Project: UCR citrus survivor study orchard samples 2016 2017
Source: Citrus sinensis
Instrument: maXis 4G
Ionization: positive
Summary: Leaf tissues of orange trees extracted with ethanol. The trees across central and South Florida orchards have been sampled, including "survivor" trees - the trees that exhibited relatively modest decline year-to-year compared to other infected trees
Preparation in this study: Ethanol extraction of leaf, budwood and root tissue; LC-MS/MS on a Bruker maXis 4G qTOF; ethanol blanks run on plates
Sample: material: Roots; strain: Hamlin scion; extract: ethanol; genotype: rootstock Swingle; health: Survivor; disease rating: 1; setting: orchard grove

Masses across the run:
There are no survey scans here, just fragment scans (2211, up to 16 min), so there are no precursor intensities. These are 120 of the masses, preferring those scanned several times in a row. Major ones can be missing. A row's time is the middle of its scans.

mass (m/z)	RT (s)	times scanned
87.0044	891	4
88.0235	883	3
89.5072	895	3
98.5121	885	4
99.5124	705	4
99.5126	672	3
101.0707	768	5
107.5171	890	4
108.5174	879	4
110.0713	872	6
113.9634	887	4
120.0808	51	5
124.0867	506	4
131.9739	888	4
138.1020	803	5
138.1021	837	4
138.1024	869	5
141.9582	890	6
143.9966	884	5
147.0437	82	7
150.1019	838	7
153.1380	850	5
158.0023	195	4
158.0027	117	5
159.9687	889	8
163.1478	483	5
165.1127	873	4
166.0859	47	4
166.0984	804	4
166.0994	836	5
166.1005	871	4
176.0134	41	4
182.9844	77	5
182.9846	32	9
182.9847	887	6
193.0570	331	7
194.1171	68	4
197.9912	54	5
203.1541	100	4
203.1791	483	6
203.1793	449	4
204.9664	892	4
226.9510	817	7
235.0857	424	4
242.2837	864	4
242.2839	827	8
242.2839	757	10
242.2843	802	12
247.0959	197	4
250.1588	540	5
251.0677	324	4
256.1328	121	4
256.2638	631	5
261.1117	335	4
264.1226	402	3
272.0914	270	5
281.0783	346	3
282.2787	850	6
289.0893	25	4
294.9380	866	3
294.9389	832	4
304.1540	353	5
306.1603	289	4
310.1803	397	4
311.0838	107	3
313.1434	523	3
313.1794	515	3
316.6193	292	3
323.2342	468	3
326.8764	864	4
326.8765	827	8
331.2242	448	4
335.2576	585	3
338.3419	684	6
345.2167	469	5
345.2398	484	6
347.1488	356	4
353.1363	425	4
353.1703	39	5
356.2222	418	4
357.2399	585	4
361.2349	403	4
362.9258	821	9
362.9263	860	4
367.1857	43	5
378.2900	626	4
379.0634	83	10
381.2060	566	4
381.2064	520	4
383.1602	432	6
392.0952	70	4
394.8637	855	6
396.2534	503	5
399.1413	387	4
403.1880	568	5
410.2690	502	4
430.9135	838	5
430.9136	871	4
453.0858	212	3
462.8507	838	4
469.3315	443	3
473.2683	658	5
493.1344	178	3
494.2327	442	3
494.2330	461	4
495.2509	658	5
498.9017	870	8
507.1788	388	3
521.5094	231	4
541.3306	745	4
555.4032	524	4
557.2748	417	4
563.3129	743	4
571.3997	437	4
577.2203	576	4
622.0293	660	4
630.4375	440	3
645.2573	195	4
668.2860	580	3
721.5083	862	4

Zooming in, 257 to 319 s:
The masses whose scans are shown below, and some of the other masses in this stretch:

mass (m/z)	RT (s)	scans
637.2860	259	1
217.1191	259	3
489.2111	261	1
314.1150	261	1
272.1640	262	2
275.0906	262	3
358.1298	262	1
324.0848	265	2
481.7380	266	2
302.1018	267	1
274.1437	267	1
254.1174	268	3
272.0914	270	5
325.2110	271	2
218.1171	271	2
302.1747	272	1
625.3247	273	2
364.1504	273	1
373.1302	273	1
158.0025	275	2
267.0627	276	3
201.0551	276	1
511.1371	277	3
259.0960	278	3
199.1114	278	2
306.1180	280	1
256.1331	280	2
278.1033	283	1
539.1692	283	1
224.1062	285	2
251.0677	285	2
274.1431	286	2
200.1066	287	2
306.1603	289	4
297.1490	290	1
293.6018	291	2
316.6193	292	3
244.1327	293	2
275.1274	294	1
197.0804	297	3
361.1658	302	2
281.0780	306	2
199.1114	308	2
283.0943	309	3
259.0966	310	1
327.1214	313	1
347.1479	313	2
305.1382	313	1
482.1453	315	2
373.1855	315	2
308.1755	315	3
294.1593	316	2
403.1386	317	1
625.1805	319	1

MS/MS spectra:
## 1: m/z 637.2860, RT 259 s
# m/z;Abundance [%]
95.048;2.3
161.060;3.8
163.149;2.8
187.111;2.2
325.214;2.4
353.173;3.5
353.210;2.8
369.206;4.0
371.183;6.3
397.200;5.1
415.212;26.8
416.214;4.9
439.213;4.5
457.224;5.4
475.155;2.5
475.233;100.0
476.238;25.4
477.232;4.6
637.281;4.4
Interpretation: Ion C32H45O13+, likely [M+H]+ of C32H44O13; structure open.
Assigned peaks:
- 369.206: C23H29O4+
- 371.183: C22H27O5+
- 397.200: C24H29O5+
- 415.212: C24H31O6+
- 457.224: C26H33O7+
- 475.233: C26H35O8+
- 477.232: C22H37O11+
- 637.281: C32H45O13+ (precursor)

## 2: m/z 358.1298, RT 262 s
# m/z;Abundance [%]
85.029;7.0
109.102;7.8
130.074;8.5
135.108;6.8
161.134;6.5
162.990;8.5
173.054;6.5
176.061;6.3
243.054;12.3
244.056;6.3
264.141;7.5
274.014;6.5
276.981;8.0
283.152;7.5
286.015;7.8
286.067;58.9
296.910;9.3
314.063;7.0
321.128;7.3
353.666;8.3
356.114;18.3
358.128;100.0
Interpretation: By mass alone: 173.054 C6H9N2O4+, 109.102 C8H13+, 85.029 C4H5O2+.

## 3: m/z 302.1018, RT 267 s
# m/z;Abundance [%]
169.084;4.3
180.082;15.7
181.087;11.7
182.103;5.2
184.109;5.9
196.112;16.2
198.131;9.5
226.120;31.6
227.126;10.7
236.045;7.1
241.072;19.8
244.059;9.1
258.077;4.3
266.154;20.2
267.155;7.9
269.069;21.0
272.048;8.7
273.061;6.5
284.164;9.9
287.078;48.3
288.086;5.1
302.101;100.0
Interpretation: Ion C16H16NO5+, likely [M+H]+ of C16H15NO5; structure open.
Assigned peaks:
- 180.082: C13H10N+
- 181.087: C10H13O3+
- 196.112: C14H14N+
- 244.059: C13H10NO4+ (loss of C3H6O)
- 258.077: C14H12NO4+ (loss of C2H4O)
- 288.086: C15H14NO5+ (loss of CH2)
- 302.101: C16H16NO5+ (precursor)
Ranked candidates for C16H15NO5 [M+H]+:
- Citpressine I, COc1cc(O)c2c(=O)c3ccc(O)c(OC)c3n(C)c2c1 (4%)
- 1,3-dihydroxy-2,4-dimethoxy-10-methylacridin-9-one, COc1c(O)c(OC)c2c(c1O)c(=O)c1ccccc1n2C (3%)
- grandisine I, COc1cc(O)c2c(=O)c3ccc(OC)c(O)c3n(C)c2c1 (3%)
- something else (90%)

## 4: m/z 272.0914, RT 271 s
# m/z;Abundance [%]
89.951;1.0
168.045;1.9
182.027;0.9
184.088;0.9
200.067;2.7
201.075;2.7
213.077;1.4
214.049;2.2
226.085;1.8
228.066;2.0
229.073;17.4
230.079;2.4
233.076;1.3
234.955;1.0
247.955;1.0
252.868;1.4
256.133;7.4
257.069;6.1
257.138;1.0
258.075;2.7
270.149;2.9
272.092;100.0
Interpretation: Ion C15H14NO4+, likely [M+H]+ of C15H13NO4; structure open.
Assigned peaks:
- 168.045: C11H6NO+
- 214.049: C12H8NO3+ (loss of C3H6O)
- 226.085: C14H12NO2+ (loss of CH2O2)
- 228.066: C13H10NO3+ (loss of C2H4O)
- 272.092: C15H14NO4+ (precursor)
Ranked candidates for C15H13NO4 [M+H]+:
- Pummeline, COc1cc(O)c2c(=O)c3ccc(O)cc3n(C)c2c1 (6%)
- 1-hydroxy-3,7-dimethoxy-10H-acridin-9-one, COc1cc(O)c2c(=O)c3cc(OC)ccc3[nH]c2c1 (4%)
- something else (90%)

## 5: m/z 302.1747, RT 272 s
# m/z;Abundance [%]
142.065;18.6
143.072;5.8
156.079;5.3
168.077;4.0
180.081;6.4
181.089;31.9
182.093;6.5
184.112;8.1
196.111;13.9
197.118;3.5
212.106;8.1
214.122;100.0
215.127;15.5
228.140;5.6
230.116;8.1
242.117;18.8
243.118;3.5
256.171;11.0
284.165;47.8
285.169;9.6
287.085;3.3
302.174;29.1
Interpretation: Ion C18H24NO3+, likely [M+H]+ of C18H23NO3; structure open.
Assigned peaks:
- 142.065: C10H8N+
- 184.112: C13H14N+
- 196.111: C14H14N+
- 212.106: C14H14NO+ (loss of C4H10O2)
- 214.122: C14H16NO+ (loss of C4H8O2)
- 230.116: C14H16NO2+ (loss of C4H8O)
- 242.117: C15H16NO2+ (loss of C3H8O)
- 256.171: C17H22NO+ (loss of CH2O2)
- 284.165: C18H22NO2+ (loss of H2O)
- 302.174: C18H24NO3+ (precursor)

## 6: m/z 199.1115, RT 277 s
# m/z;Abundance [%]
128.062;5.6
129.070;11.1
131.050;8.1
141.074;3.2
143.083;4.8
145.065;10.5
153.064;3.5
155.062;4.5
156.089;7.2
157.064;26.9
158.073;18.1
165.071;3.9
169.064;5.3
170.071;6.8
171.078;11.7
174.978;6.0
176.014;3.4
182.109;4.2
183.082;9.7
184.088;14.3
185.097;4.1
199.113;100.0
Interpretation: The ion is C14H15O+.
Assigned peaks:
- 129.070: C10H9+ (loss of C4H6O)
- 145.065: C10H9O+ (loss of C4H6)
- 157.064: C11H9O+ (loss of C3H6)
- 165.071: C13H9+
- 169.064: C12H9O+ (loss of C2H6)
- 185.097: C13H13O+ (loss of CH2)
- 199.113: C14H15O+ (precursor)

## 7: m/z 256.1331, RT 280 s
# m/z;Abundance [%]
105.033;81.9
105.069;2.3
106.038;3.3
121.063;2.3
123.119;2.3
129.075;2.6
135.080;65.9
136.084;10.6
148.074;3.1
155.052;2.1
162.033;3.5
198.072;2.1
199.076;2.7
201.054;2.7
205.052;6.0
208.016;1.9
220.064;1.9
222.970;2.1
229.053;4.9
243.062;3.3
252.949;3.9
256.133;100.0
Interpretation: The ion is C16H18NO2+.
Assigned peaks:
- 105.033: C7H5O+
- 135.080: C9H11O+
- 256.133: C16H18NO2+ (precursor)

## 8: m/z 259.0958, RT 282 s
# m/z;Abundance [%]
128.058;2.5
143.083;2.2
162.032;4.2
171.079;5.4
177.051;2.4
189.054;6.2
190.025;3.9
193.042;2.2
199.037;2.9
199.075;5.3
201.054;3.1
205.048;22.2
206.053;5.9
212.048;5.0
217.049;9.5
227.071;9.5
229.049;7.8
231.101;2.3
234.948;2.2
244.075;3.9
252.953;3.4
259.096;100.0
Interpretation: The ion is C15H15O4+.
Assigned peaks:
- 171.079: C12H11O+ (loss of C3H4O3)
- 189.054: C11H9O3+ (loss of C4H6O)
- 199.037: C12H7O3+ (loss of C3H8O)
- 199.075: C13H11O2+ (loss of C2H4O2)
- 201.054: C12H9O3+ (loss of C3H6O)
- 205.048: C11H9O4+ (loss of C4H6)
- 217.049: C12H9O4+ (loss of C3H6)
- 227.071: C14H11O3+ (loss of CH4O)
- 229.049: C13H9O4+ (loss of C2H6)
- 231.101: C14H15O3+ (loss of CO)
- 259.096: C15H15O4+ (precursor)

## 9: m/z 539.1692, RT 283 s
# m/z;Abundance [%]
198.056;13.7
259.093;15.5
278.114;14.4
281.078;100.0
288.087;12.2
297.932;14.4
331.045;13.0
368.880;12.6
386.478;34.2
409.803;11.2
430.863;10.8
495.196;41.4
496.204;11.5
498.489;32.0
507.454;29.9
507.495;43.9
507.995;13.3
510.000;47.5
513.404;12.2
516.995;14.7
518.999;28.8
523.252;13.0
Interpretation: The ion is C30H28NaO8+. This scan alone may not settle the call. Much of the strong signal is not assigned to this ion.

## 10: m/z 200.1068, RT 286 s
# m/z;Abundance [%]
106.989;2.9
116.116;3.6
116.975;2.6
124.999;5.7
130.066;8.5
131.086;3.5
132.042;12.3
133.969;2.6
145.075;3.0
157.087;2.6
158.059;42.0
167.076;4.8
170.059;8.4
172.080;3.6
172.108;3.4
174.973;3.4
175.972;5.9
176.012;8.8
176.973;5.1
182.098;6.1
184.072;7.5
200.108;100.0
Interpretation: The ion is C13H14NO+. This scan alone may not settle the call.
Assigned peaks:
- 130.066: C9H8N+ (loss of C4H6O)
- 131.086: C10H11+ (loss of C3H3NO)
- 158.059: C10H8NO+ (loss of C3H6)
- 170.059: C11H8NO+ (loss of C2H6)
- 200.108: C13H14NO+ (precursor)
Ranked candidates for C13H13NO [M+H]+:
- 1,2,3,4-Tetrahydro-acridin-9-ol, Oc1c2c(nc3ccccc13)CCCC2 (24%)
- 3-(3'-Methyl-2'-butenylidene)-2-indolinone, CC(C)=CC=C1C(=O)Nc2ccccc21 (5%)
- 3-cyclopentylidene-2,3-dihydro-1H-indol-2-one, O=C1Nc2ccccc2C1=C1CCCC1 (5%)
- something else (66%)

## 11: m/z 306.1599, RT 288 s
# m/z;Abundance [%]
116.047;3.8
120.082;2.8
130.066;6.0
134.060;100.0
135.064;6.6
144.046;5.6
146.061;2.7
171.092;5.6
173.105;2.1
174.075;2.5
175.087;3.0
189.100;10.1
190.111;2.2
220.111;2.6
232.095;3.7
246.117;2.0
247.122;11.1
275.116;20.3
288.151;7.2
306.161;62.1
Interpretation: Ion C19H20N3O+, likely [M+H]+ of C19H19N3O; structure open.
Assigned peaks:
- 130.066: C9H8N+
- 134.060: C8H8NO+
- 171.092: C11H11N2+
- 247.122: C17H15N2+ (loss of C2H5NO)
- 275.116: C18H15N2O+ (loss of CH5N)
- 288.151: C19H18N3+ (loss of H2O)
- 306.161: C19H20N3O+ (precursor)

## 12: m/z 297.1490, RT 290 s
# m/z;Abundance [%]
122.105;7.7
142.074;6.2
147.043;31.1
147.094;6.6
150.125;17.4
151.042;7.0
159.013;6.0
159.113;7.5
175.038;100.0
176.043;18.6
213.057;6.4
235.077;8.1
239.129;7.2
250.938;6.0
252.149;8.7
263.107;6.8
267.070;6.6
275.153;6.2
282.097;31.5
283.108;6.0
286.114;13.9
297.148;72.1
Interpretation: The ion is C19H21O3+.
Assigned peaks:
- 147.043: C9H7O2+
- 175.038: C10H7O3+
- 263.107: C18H15O2+
- 297.148: C19H21O3+ (precursor)

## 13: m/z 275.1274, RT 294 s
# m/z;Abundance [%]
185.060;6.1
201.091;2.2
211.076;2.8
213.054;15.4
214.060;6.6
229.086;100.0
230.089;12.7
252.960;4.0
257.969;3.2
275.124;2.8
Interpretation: Ion C16H19O4+, likely [M+H]+ of C16H18O4; structure open.
Assigned peaks:
- 185.060: C12H9O2+ (loss of C4H10O2)
- 213.054: C13H9O3+
- 229.086: C14H13O3+ (loss of C2H6O)
- 275.124: C16H19O4+ (precursor)
Ranked candidates for C16H18O4 [M+H]+:
- CCOC(C)(C)C=Cc1cc2ccc(=O)oc2cc1O (in silico) (6%)
- CCOC(C)(C)C1Cc2cc3ccc(=O)oc3cc2O1 (in silico) (5%)
- CCOC1Cc2cc3ccc(=O)oc3cc2OC1(C)C (in silico) (3%)
- something else (86%)

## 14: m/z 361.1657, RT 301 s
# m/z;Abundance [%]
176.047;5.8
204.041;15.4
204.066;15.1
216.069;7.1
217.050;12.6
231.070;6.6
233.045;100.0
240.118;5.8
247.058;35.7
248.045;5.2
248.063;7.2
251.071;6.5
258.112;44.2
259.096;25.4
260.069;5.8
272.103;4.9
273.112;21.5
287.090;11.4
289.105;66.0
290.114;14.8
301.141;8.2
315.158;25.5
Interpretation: Ion C20H25O6+, likely [M+H]+ of C20H24O6; structure open.
Assigned peaks:
- 217.050: C12H9O4+
- 233.045: C12H9O5+
- 247.058: C13H11O5+
- 259.096: C15H15O4+
- 273.112: C16H17O4+ (loss of C4H8O2)
- 287.090: C16H15O5+ (loss of C4H10O)
- 289.105: C16H17O5+ (loss of C4H8O)
- 301.141: C18H21O4+ (loss of C2H4O2)
- 315.158: C19H23O4+ (loss of CH2O2)

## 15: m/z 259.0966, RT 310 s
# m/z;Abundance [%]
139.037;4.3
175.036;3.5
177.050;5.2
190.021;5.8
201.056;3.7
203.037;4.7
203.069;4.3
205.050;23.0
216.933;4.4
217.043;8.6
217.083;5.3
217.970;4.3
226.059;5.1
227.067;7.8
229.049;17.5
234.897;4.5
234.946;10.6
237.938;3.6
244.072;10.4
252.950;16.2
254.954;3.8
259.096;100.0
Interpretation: The ion is C15H15O4+.

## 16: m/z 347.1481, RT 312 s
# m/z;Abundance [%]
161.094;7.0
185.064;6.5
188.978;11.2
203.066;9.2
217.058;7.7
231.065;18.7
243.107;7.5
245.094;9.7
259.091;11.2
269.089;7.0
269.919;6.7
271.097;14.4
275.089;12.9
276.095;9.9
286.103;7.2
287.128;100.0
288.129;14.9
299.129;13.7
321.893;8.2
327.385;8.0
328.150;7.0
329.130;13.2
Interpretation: Ion formula probably C19H23O6+. This scan alone may not settle the call.
Assigned peaks:
- 161.094: C11H13O+
- 231.065: C13H11O4+
- 245.094: C18H13O+
- 271.097: C16H15O4+ (loss of C3H8O2)
- 275.089: C15H15O5+ (loss of C4H8O)
- 287.128: C17H19O4+ (loss of C2H4O2)
- 299.129: C18H19O4+ (loss of CH4O2)
Ranked candidates for C19H22O6 [M+H]+:
- COc1cc2c(c3oc(=O)c(CCC(=O)O)c(C)c13)CCC(C)(C)O2 (11%)
- something else (89%)

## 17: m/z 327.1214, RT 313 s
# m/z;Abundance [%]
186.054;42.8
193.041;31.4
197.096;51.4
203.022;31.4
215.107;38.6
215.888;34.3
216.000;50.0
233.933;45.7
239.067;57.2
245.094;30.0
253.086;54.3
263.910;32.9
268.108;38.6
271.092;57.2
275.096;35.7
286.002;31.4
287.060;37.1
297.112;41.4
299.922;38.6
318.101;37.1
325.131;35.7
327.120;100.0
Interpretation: The ion is C17H20NaO5+. Another ion of the same compound would help confirm this.

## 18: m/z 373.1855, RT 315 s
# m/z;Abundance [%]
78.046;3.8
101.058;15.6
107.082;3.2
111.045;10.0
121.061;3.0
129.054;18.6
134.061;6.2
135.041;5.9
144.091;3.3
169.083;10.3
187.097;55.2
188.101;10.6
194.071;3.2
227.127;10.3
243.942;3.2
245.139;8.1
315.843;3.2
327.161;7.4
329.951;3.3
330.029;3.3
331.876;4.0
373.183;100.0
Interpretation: The ion is C18H29O8+. This scan alone may not settle the call.
Assigned peaks:
- 101.058: C5H9O2+
- 129.054: C6H9O3+
- 187.097: C9H15O4+
- 227.127: C12H19O4+
- 245.139: C12H21O5+
- 373.183: C18H29O8+ (precursor)

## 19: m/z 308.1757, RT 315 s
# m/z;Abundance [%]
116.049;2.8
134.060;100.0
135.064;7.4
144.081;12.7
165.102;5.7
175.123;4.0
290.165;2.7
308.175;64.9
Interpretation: Likely Evodiamide, CNc1ccccc1C(=O)N(C)CCc1c[nH]c2ccccc12 (C19H21N3O, [M+H]+).
Assigned peaks:
- 134.060: C8H8NO+ (*C(=O)c1ccccc1NC)
- 144.081: C10H10N+ (*CCc1c[nH]c2ccccc12)
- 165.102: C9H13N2O+ (*N(C)C(=O)c1ccccc1NC)
- 175.123: C11H15N2+ (*N(C)CCc1c[nH]c2ccccc12)
- 308.175: C19H22N3O+ (precursor)
Ranked candidates for C19H21N3O [M+H]+:
- Evodiamide, CNc1ccccc1C(=O)N(C)CCc1c[nH]c2ccccc12 (74%)
- something else (26%)

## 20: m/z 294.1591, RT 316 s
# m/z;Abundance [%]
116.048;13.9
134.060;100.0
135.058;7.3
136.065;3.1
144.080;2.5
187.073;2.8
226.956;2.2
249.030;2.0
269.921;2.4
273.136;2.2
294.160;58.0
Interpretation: Ion C18H20N3O+, likely [M+H]+ of C18H19N3O; structure open. This scan alone may not settle the call.
Assigned peaks:
- 116.048: C8H6N+
- 134.060: C8H8NO+
- 294.160: C18H20N3O+ (precursor)
Ranked candidates for C18H19N3O [M+H]+:
- N-[2-(1H-indol-3-yl)ethyl]-2-(methylamino)benzamide, CNc1ccccc1C(=O)NCCc1c[nH]c2ccccc12 (22%)
- something else (78%)

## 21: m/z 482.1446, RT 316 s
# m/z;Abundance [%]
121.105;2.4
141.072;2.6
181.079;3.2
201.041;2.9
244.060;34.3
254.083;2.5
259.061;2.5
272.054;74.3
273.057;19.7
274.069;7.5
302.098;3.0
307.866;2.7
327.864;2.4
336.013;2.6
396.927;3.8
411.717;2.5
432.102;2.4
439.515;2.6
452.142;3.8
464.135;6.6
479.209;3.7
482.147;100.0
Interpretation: Ion C25H24NO9+, likely [M+H]+ of C25H23NO9; structure open.
Assigned peaks:
- 244.060: C13H10NO4+
- 272.054: C14H10NO5+
- 274.069: C14H12NO5+
- 464.135: C25H22NO8+ (loss of H2O)
- 482.147: C25H24NO9+ (precursor)

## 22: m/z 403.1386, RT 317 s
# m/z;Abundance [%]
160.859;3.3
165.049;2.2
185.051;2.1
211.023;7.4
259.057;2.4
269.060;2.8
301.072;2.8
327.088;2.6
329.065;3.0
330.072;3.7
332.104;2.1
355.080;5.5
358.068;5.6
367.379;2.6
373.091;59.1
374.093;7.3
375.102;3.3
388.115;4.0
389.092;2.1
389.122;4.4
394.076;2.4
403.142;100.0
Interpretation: C21H22O8, [M+H]+: Nobiletin or an isomer (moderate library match). c1(OC)cc(-c2cc(=O)c3c(OC)c(OC)c(OC)c(OC)c3o2)ccc1OC.
Assigned peaks:
- 211.023: C9H7O6+
- 301.072: C16H13O6+
- 327.088: C18H15O6+ (loss of C3H8O2)
- 329.065: C17H13O7+ (loss of C4H10O)
- 355.080: C19H15O7+
- 373.091: C19H17O8+ (loss of C2H6)
- 403.142: C21H23O8+ (precursor)

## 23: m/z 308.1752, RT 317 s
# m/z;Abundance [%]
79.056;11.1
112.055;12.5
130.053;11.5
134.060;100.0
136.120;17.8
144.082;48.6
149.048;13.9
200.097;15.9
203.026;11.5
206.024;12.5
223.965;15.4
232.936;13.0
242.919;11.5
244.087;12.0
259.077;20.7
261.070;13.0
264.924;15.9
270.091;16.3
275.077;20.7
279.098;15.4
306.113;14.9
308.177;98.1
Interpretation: Ion formula probably C19H22N3O+. This scan alone may not settle the call. Much of the strong signal is not assigned to this ion.

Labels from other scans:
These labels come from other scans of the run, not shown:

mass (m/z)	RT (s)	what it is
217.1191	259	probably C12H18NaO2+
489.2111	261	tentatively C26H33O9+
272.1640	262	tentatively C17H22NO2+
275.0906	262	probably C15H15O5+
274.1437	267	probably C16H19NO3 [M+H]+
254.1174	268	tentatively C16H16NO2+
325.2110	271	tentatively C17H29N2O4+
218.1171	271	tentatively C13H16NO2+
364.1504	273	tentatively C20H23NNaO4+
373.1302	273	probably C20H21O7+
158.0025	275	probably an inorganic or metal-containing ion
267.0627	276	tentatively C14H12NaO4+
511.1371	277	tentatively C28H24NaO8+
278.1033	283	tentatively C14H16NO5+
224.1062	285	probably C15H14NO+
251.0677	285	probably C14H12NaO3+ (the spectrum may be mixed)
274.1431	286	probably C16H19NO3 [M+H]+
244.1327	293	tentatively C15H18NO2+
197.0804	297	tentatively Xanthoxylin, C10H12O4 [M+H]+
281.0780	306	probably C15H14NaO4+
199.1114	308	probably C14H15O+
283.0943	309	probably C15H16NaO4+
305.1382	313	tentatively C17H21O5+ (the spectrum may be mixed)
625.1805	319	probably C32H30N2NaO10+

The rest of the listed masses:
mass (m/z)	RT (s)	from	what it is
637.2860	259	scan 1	probably C32H44O13 [M+H]+
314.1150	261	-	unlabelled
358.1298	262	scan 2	unlabelled
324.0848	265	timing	probably [M+Na]+ of the molecule that gives 302.1018 (C16H15NO5)
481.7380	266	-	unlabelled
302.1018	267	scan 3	probably C16H15NO5 [M+H]+
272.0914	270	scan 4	probably C15H13NO4 [M+H]+
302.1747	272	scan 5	probably C18H23NO3 [M+H]+
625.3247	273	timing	probably [2M+Na]+ of the molecule that gives 302.1747 (C18H23NO3)
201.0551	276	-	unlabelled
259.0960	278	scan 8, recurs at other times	C15H15O4+ (perhaps background, or a peak's tail)
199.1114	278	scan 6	C14H15O+
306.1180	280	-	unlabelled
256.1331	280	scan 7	C16H18NO2+
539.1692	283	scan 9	probably C30H28NaO8+ (the spectrum may be mixed)
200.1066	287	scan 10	probably C13H14NO+
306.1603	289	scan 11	probably C19H19N3O [M+H]+
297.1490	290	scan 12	C19H21O3+
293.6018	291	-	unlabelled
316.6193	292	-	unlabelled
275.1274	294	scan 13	probably C16H18O4 [M+H]+
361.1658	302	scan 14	probably C20H24O6 [M+H]+
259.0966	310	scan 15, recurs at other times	probably C15H15O4+ (perhaps background, or a peak's tail)
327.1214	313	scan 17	probably C17H20NaO5+
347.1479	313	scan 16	tentatively C19H23O6+
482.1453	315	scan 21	probably C25H23NO9 [M+H]+
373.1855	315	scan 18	probably C18H29O8+
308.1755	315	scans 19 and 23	likely Evodiamide, C19H21N3O [M+H]+
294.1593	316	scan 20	probably C18H19N3O [M+H]+
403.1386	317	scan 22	tentatively Nobiletin or an isomer, C21H22O8 [M+H]+

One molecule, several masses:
- At 267 s, 2 masses probably come from one molecule, C16H15NO5: 302.1018 [M+H]+ and 324.0848 [M+Na]+.
- At 272 s, 2 masses probably come from one molecule, C18H23NO3: 302.1747 [M+H]+ and 625.3247 [2M+Na]+.